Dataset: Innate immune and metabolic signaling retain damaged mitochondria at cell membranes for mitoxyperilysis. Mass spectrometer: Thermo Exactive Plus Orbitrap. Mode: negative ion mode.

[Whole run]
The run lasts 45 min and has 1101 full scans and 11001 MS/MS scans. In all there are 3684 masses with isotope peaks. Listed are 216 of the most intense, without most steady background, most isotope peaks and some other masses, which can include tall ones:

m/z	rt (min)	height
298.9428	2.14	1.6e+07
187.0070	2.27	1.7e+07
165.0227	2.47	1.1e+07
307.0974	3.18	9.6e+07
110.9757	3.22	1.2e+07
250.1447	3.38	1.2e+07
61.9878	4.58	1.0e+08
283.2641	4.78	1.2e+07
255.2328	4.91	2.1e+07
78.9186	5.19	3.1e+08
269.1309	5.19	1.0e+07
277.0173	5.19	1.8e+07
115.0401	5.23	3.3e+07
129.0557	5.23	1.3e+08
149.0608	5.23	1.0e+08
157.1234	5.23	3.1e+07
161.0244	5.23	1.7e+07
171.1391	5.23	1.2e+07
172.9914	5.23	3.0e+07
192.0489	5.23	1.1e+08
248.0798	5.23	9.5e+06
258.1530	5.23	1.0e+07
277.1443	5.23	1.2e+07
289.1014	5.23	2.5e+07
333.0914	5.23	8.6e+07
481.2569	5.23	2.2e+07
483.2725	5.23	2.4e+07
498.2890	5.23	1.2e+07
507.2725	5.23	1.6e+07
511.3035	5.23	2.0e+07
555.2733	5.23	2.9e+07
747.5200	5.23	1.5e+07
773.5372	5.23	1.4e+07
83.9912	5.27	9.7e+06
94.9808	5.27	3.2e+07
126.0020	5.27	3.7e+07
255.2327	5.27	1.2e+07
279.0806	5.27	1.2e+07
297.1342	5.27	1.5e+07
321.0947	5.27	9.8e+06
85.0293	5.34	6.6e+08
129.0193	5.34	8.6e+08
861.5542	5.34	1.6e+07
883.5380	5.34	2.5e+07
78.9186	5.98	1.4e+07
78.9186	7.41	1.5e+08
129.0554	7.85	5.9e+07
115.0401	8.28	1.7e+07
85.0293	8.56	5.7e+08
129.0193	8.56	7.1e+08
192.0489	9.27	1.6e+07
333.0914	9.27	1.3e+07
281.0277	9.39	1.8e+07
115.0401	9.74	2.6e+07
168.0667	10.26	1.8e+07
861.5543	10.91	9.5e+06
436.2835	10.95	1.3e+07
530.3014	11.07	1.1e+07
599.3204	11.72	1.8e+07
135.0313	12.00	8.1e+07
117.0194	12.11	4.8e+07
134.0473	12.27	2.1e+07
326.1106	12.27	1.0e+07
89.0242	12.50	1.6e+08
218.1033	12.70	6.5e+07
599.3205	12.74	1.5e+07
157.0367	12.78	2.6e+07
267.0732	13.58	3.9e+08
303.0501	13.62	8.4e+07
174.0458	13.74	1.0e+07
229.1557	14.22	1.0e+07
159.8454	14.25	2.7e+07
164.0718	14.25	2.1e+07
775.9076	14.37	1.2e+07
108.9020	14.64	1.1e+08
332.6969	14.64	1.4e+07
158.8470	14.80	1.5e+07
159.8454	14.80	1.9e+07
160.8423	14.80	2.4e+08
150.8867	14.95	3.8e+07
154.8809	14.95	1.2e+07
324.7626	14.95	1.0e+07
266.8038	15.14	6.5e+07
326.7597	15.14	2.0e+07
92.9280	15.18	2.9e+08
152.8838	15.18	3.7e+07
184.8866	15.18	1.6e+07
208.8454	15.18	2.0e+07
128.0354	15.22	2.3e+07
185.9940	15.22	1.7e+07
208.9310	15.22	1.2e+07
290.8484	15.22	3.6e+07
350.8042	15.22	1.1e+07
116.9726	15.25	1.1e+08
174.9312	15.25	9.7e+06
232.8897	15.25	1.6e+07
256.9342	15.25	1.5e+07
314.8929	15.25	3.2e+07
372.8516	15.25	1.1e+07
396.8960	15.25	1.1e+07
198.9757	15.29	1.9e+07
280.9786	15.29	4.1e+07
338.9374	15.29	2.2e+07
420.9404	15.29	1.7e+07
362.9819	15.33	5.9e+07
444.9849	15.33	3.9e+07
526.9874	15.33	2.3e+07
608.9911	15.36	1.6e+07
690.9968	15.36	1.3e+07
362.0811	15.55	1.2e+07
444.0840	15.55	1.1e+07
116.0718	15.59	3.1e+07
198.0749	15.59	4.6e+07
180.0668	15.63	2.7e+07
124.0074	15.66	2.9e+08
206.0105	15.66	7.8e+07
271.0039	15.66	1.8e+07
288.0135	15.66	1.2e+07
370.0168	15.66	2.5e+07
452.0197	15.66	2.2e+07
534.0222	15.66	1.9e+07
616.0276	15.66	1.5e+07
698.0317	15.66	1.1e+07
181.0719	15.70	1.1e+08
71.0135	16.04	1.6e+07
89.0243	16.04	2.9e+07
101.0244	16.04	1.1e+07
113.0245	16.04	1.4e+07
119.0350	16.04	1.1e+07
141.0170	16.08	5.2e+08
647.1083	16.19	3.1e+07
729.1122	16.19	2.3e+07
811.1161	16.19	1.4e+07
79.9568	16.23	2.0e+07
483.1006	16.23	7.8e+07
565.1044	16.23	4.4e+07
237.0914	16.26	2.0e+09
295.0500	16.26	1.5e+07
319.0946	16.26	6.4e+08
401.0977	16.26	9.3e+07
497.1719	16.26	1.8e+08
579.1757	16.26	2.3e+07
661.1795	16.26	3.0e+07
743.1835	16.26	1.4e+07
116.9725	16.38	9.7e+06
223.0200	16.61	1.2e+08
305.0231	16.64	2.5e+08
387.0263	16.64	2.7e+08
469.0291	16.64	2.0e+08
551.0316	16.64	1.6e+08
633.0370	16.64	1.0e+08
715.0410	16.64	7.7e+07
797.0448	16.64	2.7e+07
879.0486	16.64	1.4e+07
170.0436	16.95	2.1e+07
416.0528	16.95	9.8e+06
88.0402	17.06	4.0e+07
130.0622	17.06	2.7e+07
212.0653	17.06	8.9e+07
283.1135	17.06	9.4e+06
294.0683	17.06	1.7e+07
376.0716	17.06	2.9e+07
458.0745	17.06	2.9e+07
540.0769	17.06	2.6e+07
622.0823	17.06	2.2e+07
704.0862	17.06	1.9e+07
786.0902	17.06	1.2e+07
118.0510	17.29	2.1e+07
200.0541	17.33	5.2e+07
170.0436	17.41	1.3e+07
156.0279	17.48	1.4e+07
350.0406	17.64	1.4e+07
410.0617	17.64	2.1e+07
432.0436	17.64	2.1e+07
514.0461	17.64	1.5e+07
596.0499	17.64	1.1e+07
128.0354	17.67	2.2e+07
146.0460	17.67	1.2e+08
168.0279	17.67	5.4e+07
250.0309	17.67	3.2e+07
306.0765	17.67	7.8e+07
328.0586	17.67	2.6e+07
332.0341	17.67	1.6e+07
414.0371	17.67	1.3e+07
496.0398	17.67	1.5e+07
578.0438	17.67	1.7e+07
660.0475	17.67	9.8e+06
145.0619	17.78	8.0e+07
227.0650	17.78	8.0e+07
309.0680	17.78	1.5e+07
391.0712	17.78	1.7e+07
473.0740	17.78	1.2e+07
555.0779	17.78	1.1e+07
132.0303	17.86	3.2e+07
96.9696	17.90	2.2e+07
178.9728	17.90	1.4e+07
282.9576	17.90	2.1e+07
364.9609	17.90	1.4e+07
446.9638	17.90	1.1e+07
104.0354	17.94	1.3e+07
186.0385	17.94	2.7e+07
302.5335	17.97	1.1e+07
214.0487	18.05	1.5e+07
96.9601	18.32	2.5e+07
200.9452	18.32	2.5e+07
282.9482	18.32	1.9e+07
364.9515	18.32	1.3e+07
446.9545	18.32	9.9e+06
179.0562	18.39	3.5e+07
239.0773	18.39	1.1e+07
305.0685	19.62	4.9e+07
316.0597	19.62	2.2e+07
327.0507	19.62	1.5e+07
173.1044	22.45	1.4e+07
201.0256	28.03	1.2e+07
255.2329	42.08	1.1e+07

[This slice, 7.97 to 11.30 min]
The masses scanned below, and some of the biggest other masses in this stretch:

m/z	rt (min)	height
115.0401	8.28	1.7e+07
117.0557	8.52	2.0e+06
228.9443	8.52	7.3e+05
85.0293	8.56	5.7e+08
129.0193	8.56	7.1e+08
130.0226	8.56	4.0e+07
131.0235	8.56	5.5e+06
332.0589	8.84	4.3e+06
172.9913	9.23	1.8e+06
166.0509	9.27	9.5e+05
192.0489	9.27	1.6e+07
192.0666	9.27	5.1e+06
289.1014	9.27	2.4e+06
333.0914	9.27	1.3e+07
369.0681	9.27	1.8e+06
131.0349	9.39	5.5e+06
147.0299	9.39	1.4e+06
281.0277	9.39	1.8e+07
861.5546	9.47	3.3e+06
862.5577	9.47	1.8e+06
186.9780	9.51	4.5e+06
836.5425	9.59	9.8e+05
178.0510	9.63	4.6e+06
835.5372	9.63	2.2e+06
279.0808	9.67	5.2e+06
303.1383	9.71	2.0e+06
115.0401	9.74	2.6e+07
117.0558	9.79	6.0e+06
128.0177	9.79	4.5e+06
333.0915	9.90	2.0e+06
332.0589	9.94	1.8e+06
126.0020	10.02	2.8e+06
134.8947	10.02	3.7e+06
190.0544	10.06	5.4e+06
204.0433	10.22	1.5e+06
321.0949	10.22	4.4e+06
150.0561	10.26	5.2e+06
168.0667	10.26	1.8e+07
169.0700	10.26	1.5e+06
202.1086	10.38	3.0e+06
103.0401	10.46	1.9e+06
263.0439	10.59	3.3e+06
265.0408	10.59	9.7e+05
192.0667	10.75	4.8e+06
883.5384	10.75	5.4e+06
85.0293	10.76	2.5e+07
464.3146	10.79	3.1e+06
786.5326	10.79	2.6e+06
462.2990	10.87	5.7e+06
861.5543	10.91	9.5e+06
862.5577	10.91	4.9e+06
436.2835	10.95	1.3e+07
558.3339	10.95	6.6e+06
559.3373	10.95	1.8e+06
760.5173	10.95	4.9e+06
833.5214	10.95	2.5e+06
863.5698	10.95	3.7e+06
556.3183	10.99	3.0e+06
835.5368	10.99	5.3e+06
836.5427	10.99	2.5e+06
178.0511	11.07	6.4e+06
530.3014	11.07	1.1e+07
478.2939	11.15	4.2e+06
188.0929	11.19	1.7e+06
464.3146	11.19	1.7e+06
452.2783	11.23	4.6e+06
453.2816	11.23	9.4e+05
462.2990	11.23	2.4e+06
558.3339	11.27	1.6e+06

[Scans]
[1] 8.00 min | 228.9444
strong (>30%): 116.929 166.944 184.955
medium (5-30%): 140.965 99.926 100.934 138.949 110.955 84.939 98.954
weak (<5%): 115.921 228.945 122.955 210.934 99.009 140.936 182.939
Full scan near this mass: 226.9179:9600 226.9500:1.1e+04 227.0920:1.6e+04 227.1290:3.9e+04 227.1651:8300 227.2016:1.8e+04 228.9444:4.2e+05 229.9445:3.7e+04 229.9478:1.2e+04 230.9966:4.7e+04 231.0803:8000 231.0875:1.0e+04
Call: Reads as inorganic or metal-containing ion.

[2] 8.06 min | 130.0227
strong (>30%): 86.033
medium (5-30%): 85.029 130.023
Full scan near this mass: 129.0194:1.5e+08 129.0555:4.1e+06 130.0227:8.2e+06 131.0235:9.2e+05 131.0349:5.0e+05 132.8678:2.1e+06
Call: Composition C5H5O4-; not identified further. The selected precursor is its M+1 isotope peak.

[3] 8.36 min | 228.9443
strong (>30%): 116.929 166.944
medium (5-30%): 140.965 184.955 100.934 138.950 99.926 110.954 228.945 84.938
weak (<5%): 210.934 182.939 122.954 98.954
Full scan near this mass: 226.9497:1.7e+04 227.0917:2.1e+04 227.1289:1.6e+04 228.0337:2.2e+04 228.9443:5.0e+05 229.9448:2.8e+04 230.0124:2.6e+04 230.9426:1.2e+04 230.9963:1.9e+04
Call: Reads as inorganic or metal-containing ion.

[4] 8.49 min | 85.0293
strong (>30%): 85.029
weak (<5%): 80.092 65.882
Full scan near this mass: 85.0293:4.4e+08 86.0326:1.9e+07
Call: Ion formula probably C4H5O2-. May be an in-source fragment.

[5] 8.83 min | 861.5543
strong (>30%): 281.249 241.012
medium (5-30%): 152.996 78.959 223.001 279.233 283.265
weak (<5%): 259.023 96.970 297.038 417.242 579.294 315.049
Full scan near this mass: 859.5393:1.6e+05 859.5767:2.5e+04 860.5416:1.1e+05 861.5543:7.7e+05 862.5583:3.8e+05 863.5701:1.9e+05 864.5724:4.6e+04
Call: Lipid: PI 18:1_18:1 (C45H83O13P, [M-H]-).
Fragment ions:
- 78.959 O3P-
- 96.970 H2O4P-
- 152.996 C3H6O5P-
- 223.001 C6H8O7P-
- 241.012 C6H10O8P-
- 259.023 C6H12O9P-
- 279.233 C18H31O2-
- 281.249 C18H33O2-
- 283.265 C18H35O2-

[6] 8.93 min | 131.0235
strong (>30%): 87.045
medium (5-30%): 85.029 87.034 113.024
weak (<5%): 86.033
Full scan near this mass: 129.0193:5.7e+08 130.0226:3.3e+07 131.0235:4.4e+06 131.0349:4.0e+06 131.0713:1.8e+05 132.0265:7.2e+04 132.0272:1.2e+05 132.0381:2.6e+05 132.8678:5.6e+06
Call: By mass alone: 85.029 C4H5O2-. The spectrum may be mixed.

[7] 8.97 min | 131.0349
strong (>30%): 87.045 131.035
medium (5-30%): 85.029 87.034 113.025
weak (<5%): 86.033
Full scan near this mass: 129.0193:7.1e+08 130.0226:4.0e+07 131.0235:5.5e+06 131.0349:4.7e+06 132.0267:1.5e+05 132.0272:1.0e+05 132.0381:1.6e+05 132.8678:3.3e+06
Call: Composition C5H7O4-; not identified further.
Fragment ions:
- 85.029 C4H5O2-
- 87.045 C4H7O2-
- 113.025 C5H5O3-
- 131.035 C5H7O4- (precursor)

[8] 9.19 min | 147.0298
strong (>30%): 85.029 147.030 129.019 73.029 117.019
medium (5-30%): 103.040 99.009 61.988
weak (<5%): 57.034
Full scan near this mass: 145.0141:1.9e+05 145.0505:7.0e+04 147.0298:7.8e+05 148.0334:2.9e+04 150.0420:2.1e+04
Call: Composition C5H7O5-; not identified further.
Fragment ions:
- 73.029 C3H5O2-
- 85.029 C4H5O2-
- 99.009 C4H3O3-
- 103.040 C4H7O3-
- 117.019 C4H5O4-
- 129.019 C5H5O4-
- 147.030 C5H7O5- (precursor)

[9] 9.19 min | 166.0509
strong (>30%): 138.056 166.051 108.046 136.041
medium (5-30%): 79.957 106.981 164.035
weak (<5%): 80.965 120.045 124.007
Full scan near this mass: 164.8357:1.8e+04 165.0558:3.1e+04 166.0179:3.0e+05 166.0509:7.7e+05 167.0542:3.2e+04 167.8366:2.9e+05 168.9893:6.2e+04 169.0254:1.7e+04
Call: Pyridoxal, C8H9NO3, [M-H]-, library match (level 2). SMILES Cc1ncc(CO)c(C=O)c1O. Belongs to Pyridines and derivatives.
Fragment ions:
- 108.046 C6H6NO-
- 120.045 C7H6NO-
- 136.041 C7H6NO2-
- 138.056 C7H8NO2-
- 166.051 C8H8NO3- (precursor)

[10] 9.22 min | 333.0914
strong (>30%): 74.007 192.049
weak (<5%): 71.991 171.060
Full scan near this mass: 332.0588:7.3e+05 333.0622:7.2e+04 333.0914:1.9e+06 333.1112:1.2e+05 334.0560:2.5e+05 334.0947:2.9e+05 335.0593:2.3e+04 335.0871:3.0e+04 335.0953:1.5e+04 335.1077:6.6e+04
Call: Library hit: Penicillin G; C16H18N2O4S; [M-H]-; CC1(C)SC2C(NC(=O)Cc3ccccc3)C(=O)N2C1C(=O)O. Belongs to Organic acids and derivatives > Carboxylic acids and derivatives.
Fragment ions:
- 71.991 C2H2NS-
- 74.007 C2H4NS-
- 171.060 C7H11N2OS-
- 192.049 C10H10NOS-

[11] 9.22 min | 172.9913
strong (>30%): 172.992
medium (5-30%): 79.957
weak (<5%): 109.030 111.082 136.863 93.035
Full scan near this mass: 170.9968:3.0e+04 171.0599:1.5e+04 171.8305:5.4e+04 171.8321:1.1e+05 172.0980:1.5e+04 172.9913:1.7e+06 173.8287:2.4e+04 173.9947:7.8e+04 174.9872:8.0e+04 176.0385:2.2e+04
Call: Likely formula C6H6O4S ([M-H]-, ion C6H5O4S-). Likely class: Benzene and substituted derivatives.
Fragment ions:
- 93.035 C6H5O-
- 109.030 C6H5O2-
- 172.992 C6H5O4S- (precursor)

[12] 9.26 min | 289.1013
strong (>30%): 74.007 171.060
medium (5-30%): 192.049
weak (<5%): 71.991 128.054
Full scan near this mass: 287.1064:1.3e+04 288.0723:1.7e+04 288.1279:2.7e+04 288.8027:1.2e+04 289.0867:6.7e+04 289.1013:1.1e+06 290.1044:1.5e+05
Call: Likely formula C15H18N2O2S ([M-H]-, ion C15H17N2O2S-).
Fragment ions:
- 74.007 C2H4NS-
- 171.060 C7H11N2OS-
- 192.049 C10H10NOS-
Structure candidates for C15H18N2O2S [M-H]-, most likely first:
- CC1(C)CN2C(=O)C(NC(=O)Cc3ccccc3)C2S1 (in silico): 20%
- something else: 80%

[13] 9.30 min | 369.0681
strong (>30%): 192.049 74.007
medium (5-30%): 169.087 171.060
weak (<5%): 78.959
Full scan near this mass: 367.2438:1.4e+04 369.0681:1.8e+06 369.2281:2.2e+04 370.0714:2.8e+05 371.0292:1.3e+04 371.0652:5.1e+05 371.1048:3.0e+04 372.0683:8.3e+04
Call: Appears at about the same time as scan 10, and together they fit one molecule, C16H18N2O4S, as [M-H]- there and [M+Cl]- here. [M+Cl]- of C16H18N2O4S: Penicillin G, CC1(C)SC2C(NC(=O)Cc3ccccc3)C(=O)N2C1C(=O)O, or an isomer much like it.
Fragment ions:
- 74.007 C2H4NS-
- 169.087 C9H13O3-
- 171.060 C7H11N2OS-
- 192.049 C10H10NOS-

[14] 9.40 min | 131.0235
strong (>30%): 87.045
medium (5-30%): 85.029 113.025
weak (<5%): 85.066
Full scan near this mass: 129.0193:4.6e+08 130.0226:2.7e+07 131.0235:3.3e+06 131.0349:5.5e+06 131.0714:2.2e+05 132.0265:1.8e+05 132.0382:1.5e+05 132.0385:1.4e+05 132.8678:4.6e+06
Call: By mass alone: 85.029 C4H5O2-. The spectrum may be mixed.

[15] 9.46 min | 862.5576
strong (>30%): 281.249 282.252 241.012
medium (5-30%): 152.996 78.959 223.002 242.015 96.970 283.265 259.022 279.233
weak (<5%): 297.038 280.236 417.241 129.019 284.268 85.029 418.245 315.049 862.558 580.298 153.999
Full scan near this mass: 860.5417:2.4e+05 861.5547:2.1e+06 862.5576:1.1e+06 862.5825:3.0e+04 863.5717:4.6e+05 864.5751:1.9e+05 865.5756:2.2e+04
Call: Probably PI 36:2, C45H83O13P, as [M-H]-. The selected precursor is its M+1 isotope peak.

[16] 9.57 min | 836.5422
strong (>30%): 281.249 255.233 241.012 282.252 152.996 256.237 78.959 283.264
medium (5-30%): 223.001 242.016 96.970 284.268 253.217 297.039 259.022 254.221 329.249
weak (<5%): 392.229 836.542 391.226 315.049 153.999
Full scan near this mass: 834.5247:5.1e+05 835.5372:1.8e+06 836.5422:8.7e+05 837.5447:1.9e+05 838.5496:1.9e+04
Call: A weak lead: PI 34:1, C43H81O13P, [M-H]-. The selected precursor is its M+1 isotope peak.

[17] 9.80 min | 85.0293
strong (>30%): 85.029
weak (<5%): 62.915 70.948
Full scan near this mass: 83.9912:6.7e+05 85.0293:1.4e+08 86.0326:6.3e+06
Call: Composition C4H5O2-; not identified further. This ion alone may not settle the call.

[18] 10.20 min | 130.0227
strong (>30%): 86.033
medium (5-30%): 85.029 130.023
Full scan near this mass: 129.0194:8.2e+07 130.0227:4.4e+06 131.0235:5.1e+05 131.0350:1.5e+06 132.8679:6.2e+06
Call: Composition C5H5O4-; not identified further. The selected precursor is its M+1 isotope peak.

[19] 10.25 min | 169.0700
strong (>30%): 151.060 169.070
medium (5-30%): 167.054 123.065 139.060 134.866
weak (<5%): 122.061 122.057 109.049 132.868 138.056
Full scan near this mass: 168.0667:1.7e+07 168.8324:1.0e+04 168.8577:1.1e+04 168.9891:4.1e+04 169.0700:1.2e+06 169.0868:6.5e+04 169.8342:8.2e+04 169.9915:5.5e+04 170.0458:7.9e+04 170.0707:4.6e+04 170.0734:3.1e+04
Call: Composition C8H10NO3-; not identified further. The selected precursor is its M+1 isotope peak.

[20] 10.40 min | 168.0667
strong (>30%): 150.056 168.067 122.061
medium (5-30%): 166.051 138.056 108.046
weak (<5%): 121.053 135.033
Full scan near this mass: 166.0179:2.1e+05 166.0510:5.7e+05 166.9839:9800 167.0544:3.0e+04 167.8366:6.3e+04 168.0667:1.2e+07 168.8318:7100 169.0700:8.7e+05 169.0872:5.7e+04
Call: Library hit: pyridoxine; C8H11NO3; [M-H]-; Cc1ncc(CO)c(CO)c1O. Compound class: Organoheterocyclic compounds > Pyridines and derivatives.
Fragment ions:
- 108.046 C6H6NO-
- 122.061 C7H8NO-
- 138.056 C7H8NO2-
- 150.056 C8H8NO2-
- 168.067 C8H10NO3- (precursor)

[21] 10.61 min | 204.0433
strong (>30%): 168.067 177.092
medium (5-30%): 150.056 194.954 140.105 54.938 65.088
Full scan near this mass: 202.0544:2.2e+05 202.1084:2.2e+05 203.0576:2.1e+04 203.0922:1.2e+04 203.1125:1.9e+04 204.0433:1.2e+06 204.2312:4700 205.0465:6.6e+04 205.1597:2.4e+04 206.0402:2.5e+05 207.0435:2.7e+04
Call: This mass peaks at the same time as that of scan 20, and the two masses fit one molecule, C8H11NO3, as [M-H]- there and [M+Cl]- here. So this ion is probably C8H11ClNO3-.

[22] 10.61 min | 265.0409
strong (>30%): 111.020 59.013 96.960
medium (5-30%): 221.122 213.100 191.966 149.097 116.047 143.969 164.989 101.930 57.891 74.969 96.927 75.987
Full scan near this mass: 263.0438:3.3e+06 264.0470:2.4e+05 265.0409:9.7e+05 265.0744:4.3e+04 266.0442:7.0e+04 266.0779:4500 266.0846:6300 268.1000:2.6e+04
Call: Tentatively deoxyuridine, O=c1ccn(C2CC(O)C(CO)O2)c(=O)[nH]1 or a related isomer (C9H12N2O5, [M+Cl]-). The selected precursor is its M+2 isotope peak.

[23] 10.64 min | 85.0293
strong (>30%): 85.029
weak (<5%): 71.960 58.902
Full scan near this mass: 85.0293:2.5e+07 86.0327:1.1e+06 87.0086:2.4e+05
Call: Composition C4H5O2-; not identified further. May be an in-source fragment.

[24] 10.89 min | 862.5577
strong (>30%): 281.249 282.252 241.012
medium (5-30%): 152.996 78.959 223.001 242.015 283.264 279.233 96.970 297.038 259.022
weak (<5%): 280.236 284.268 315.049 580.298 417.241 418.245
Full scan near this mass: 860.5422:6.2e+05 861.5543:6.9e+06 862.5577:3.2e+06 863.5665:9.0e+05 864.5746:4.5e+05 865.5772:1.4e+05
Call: Probably PI 36:2, C45H83O13P, as [M-H]-. The selected precursor is its M+1 isotope peak.

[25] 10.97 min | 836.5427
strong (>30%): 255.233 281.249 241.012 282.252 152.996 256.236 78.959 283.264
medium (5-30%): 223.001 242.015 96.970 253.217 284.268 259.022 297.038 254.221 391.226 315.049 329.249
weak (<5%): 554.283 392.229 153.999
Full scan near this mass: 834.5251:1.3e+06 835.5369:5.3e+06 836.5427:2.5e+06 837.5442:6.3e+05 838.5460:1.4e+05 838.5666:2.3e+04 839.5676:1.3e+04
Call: Probably PI 34:1, C43H81O13P, as [M-H]-. The selected precursor is its M+1 isotope peak.

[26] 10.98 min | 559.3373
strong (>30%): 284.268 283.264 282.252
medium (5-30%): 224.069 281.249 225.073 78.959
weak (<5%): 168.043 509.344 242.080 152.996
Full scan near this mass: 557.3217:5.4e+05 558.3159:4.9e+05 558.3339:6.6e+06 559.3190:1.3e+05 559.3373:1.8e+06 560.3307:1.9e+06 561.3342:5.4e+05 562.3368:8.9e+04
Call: Ion formula probably C26H54ClNO7P-. The selected precursor is its M+1 isotope peak.

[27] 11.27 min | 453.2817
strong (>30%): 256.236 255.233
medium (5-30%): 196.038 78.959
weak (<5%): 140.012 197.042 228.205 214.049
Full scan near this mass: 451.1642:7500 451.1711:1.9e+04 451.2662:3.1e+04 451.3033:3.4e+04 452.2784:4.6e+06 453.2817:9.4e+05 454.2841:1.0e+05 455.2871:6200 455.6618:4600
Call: Composition C21H43NO7P-; not identified further. The selected precursor is its M+1 isotope peak.

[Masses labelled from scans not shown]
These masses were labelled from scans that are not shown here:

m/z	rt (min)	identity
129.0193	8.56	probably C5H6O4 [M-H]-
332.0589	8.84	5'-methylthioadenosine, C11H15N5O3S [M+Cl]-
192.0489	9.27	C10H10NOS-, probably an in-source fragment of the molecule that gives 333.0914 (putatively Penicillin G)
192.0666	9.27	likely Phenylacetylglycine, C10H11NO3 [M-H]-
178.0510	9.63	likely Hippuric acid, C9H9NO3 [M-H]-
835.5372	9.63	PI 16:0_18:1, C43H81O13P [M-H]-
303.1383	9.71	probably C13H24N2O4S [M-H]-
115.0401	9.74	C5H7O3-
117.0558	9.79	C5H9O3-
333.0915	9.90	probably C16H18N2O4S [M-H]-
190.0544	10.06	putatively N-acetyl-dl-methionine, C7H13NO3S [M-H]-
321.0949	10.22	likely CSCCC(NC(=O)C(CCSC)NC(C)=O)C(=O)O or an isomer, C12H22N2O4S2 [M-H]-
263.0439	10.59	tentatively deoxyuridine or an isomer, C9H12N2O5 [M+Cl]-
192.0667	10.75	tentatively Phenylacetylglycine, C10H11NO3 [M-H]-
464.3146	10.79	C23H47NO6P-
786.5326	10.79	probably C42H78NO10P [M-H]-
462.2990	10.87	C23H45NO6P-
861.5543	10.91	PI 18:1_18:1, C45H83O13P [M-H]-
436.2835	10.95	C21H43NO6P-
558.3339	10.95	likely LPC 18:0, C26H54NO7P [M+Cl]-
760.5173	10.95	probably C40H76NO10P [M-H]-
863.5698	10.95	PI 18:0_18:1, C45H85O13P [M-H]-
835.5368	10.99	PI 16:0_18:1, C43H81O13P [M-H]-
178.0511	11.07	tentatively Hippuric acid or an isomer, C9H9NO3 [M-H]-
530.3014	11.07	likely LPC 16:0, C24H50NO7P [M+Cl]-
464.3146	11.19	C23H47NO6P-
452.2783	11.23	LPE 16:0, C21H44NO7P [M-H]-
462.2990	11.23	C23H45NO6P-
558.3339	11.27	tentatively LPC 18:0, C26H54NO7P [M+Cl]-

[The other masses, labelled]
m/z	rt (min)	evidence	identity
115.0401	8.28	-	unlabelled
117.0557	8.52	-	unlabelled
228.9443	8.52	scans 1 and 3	probably an inorganic or metal-containing ion
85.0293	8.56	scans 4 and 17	tentatively C4H5O2-
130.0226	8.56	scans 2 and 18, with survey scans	probably an isotope peak of 129.0193
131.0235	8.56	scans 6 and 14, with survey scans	probably an isotope peak of 129.0193
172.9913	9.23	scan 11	probably C6H6O4S [M-H]-
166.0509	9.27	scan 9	putatively Pyridoxal, C8H9NO3 [M-H]-
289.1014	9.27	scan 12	probably C15H18N2O2S [M-H]-
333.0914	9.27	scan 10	putatively Penicillin G, C16H18N2O4S [M-H]-
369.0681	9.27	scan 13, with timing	probably [M+Cl]- of the molecule that gives 333.0914 (putatively Penicillin G)
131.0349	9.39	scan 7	C5H7O4-
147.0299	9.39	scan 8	C5H7O5-
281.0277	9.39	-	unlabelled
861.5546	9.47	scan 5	PI 18:1_18:1, C45H83O13P [M-H]-
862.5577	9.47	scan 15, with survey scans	probably an isotope peak of 861.5546
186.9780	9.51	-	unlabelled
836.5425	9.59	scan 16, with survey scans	probably an isotope peak of 835.5372
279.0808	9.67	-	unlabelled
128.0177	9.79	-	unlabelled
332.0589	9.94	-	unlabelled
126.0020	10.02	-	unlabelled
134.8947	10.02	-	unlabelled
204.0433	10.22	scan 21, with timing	probably [M+Cl]- of the molecule that gives 168.0667 (putatively pyridoxine)
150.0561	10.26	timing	probably [M-H-H2O]- of the molecule that gives 168.0667 (putatively pyridoxine)
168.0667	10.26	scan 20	putatively pyridoxine, C8H11NO3 [M-H]-
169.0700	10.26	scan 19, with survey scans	probably an isotope peak of 168.0667
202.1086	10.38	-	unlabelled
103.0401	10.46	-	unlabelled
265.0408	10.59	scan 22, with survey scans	probably an isotope peak of 263.0439
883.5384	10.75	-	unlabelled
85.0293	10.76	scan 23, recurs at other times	probably C4H5O2- (perhaps background, or a peak's tail)
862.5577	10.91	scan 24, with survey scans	probably an isotope peak of 861.5543
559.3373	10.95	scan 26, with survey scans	probably an isotope peak of 558.3339
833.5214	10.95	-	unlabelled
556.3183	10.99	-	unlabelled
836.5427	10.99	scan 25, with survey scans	probably an isotope peak of 835.5368
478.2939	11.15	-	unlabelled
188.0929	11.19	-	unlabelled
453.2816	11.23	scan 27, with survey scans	probably an isotope peak of 452.2783

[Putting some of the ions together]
- At 9.27 min, 3 masses probably come from one molecule, putatively Penicillin G (C16H18N2O4S): 333.0914 [M-H]-, 369.0681 [M+Cl]- and 192.0489 fragment.
- At 10.26 min, 3 masses probably come from one molecule, putatively pyridoxine (C8H11NO3): 168.0667 [M-H]-, 204.0433 [M+Cl]- and 150.0561 [M-H-H2O]-.